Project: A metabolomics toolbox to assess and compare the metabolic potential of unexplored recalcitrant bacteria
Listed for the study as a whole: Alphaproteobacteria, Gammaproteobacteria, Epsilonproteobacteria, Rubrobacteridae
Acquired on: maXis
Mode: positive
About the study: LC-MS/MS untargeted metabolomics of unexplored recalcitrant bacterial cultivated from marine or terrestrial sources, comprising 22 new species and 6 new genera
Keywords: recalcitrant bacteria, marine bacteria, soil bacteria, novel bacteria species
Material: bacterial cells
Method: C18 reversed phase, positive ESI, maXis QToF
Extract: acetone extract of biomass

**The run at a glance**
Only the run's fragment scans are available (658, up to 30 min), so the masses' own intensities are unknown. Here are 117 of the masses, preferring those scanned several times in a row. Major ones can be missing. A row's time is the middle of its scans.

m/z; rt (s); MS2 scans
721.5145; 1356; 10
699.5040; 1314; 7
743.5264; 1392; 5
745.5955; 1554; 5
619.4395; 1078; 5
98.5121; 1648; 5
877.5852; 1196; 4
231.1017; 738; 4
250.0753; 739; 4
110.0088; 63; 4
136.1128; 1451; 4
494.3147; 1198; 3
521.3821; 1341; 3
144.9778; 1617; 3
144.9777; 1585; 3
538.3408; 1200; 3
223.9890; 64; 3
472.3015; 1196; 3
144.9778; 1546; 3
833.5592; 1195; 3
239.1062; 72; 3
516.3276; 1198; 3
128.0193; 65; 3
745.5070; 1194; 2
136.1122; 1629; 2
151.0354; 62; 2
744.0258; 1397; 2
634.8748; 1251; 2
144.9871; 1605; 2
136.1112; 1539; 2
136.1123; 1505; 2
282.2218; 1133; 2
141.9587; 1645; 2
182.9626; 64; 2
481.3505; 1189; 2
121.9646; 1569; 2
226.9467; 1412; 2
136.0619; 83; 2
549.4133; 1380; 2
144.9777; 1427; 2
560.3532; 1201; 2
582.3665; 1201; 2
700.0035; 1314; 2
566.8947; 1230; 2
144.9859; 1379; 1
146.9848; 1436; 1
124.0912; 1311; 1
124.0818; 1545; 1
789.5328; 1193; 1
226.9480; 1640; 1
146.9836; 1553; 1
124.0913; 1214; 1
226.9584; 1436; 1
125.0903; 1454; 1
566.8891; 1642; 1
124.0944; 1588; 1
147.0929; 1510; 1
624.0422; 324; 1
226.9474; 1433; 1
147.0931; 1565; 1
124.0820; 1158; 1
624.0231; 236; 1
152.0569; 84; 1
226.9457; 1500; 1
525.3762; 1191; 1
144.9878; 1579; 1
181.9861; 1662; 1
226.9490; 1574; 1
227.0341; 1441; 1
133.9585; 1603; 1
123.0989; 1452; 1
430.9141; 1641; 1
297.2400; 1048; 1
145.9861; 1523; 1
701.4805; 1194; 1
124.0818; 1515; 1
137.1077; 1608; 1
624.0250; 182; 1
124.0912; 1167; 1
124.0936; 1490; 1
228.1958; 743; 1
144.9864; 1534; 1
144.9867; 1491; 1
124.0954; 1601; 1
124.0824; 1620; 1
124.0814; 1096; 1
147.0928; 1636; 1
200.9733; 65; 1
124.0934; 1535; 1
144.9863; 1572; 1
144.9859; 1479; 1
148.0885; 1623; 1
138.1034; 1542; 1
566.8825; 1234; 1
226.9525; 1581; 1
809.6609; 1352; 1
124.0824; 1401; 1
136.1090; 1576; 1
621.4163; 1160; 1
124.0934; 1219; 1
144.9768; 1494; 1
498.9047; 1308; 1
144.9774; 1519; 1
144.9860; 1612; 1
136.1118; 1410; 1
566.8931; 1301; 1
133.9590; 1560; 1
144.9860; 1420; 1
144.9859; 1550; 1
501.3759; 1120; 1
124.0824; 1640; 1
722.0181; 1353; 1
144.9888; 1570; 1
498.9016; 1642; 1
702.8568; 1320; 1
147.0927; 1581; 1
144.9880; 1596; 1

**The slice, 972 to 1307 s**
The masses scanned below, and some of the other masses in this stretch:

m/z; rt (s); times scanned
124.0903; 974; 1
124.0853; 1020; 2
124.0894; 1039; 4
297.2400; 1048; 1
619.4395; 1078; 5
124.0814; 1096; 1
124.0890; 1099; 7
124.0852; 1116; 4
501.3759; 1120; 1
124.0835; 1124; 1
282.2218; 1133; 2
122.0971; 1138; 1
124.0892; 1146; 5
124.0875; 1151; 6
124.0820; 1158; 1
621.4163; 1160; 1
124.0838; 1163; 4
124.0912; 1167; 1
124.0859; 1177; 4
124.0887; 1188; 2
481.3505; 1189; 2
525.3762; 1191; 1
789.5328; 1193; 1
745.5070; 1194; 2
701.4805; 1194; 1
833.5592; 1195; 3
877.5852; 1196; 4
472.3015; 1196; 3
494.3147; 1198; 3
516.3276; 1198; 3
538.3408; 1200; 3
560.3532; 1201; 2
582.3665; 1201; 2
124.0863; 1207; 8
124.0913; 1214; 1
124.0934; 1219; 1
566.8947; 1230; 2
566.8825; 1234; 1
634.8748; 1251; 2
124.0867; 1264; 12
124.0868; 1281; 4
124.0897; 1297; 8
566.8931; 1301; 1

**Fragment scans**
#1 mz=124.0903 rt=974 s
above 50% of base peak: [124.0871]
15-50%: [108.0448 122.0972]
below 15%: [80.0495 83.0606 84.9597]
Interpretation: Unassigned.

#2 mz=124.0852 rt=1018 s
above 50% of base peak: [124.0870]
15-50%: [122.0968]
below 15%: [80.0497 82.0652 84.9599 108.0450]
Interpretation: No confident match or formula.

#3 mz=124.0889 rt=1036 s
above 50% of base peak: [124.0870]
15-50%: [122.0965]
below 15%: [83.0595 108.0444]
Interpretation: C6H10N3+; most likely C6H9N3 as [M+H]+. No structure assigned.

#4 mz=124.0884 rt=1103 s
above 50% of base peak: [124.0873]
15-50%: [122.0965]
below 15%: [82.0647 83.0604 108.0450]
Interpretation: C6H10N3+; most likely C6H9N3 as [M+H]+. No structure assigned.

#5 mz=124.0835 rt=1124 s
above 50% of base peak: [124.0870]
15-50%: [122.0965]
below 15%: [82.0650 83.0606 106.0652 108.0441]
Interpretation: No confident match or formula.

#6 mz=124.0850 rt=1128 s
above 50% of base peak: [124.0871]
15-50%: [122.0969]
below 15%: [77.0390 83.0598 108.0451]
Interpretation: C6H10N3+; most likely C6H9N3 as [M+H]+. No structure assigned.

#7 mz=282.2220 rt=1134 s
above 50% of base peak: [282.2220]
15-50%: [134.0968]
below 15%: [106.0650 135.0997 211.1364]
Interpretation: Tentatively N-phenyl-4-(2,4,4-trimethylpentan-2-yl)aniline, CC(C)(C)CC(C)(C)c1ccc(Nc2ccccc2)cc1 (C20H27N, [M+H]+). Likely class: Benzene and substituted derivatives.
Peaks: 106.0650 C7H8N+; 134.0968 C9H12N+; 211.1364 C15H17N+•; 282.2220 C20H28N+ precursor
Possible structures for C20H27N [M+H]+ (probability): N-phenyl-4-(2,4,4-trimethylpentan-2-yl)aniline, CC(C)(C)CC(C)(C)c1ccc(Nc2ccccc2)cc1: 57%; DBDPA, CC(C)(C)c1ccc(Nc2ccc(C(C)(C)C)cc2)cc1: 10%; 4-(2-methylheptan-2-yl)-N-phenylaniline, CCCCCC(C)(C)c1ccc(Nc2ccccc2)cc1: 6%; something else: 27%

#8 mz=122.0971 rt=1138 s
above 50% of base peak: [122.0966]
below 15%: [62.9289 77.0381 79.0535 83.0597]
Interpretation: Ion formula C8H12N+; adduct and structure open.

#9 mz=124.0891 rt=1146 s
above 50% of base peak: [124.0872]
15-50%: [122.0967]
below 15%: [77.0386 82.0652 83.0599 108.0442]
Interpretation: Best ion formula, uncertain: C6H10N3+.

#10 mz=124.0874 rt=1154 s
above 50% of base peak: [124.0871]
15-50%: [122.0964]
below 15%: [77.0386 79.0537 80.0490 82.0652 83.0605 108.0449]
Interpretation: Best ion formula, uncertain: C6H10N3+.

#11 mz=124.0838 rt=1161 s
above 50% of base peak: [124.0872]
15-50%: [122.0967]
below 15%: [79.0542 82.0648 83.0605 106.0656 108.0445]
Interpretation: Not annotated.

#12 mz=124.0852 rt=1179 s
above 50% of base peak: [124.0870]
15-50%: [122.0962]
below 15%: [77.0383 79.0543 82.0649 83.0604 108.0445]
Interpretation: Unassigned.

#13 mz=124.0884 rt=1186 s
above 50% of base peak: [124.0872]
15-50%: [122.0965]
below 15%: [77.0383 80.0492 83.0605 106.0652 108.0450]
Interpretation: Unassigned.

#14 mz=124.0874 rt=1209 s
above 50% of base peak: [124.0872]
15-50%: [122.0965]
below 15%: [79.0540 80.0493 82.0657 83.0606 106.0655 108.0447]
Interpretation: Best ion formula, uncertain: C6H10N3+.

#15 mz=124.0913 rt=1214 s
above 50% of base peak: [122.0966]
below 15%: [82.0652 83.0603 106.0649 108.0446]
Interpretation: Unassigned.

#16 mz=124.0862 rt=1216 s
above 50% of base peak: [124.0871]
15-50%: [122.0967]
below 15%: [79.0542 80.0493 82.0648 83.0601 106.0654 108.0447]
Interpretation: Best ion formula, uncertain: C6H10N3+. This scan alone may not settle the call.

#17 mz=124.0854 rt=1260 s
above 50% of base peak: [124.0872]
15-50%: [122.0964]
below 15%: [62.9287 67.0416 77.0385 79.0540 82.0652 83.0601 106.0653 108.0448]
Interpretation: Unknown.

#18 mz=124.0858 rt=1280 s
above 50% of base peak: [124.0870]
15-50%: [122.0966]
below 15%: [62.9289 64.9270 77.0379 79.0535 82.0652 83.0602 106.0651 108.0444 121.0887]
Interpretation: Unknown.

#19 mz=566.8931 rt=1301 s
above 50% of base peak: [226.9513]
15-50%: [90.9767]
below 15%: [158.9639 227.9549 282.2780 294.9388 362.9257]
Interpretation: Reads as salt cluster ion.

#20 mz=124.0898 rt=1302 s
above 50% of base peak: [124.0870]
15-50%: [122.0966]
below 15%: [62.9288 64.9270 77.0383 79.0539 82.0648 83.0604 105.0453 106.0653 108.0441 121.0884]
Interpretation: Unknown.

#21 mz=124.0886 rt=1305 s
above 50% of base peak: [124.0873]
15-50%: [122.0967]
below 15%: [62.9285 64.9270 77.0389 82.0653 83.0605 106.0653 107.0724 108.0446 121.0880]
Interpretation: Unknown.

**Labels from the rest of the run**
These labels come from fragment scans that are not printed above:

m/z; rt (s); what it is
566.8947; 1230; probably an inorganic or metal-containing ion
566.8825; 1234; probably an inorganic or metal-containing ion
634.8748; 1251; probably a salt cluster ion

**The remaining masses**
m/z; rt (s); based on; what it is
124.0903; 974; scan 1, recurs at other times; no label (perhaps background, or a peak's tail)
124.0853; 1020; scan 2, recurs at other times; no label (perhaps background, or a peak's tail)
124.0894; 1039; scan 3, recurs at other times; probably C6H9N3 [M+H]+ (perhaps background, or a peak's tail)
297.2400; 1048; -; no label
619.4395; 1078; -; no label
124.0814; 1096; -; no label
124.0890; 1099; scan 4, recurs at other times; probably C6H9N3 [M+H]+ (perhaps background, or a peak's tail)
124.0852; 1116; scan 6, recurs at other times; probably C6H9N3 [M+H]+ (perhaps background, or a peak's tail)
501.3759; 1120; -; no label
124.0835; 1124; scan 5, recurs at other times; no label (perhaps background, or a peak's tail)
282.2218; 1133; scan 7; tentatively N-phenyl-4-(2,4,4-trimethylpentan-2-yl)aniline, C20H27N [M+H]+, usually a lab contaminant
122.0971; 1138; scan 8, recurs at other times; probably C8H12N+ (perhaps background, or a peak's tail)
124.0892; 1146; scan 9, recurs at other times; tentatively C6H10N3+ (perhaps background, or a peak's tail)
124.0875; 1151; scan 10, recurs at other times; tentatively C6H10N3+ (perhaps background, or a peak's tail)
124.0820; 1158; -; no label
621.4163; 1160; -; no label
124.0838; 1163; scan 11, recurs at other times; no label (perhaps background, or a peak's tail)
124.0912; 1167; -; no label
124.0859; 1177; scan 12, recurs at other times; no label (perhaps background, or a peak's tail)
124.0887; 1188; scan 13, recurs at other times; no label (perhaps background, or a peak's tail)
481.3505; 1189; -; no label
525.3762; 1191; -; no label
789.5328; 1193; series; likely a PEG-type polymer or detergent, one of a series 44.026 Da apart in neutral mass
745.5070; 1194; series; likely a PEG-type polymer or detergent, one of a series 44.026 Da apart in neutral mass
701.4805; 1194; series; likely a PEG-type polymer or detergent, one of a series 44.026 Da apart in neutral mass
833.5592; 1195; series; likely a PEG-type polymer or detergent, one of a series 44.026 Da apart in neutral mass
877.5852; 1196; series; likely a PEG-type polymer or detergent, one of a series 44.026 Da apart in neutral mass
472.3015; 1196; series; likely a PEG-type polymer or detergent, one of a series 44.026 Da apart in neutral mass
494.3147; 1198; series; likely a PEG-type polymer or detergent, one of a series 44.026 Da apart in neutral mass
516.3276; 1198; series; likely a PEG-type polymer or detergent, one of a series 44.026 Da apart in neutral mass
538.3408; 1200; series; likely a PEG-type polymer or detergent, one of a series 44.026 Da apart in neutral mass
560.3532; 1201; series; likely a PEG-type polymer or detergent, one of a series 44.026 Da apart in neutral mass
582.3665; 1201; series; likely a PEG-type polymer or detergent, one of a series 44.026 Da apart in neutral mass
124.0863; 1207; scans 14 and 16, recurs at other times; tentatively C6H10N3+ (perhaps background, or a peak's tail)
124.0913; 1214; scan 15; no label
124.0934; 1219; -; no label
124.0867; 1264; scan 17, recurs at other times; no label (perhaps background, or a peak's tail)
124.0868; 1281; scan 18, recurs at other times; no label (perhaps background, or a peak's tail)
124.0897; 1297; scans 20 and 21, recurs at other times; no label (perhaps background, or a peak's tail)
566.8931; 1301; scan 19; probably a salt cluster ion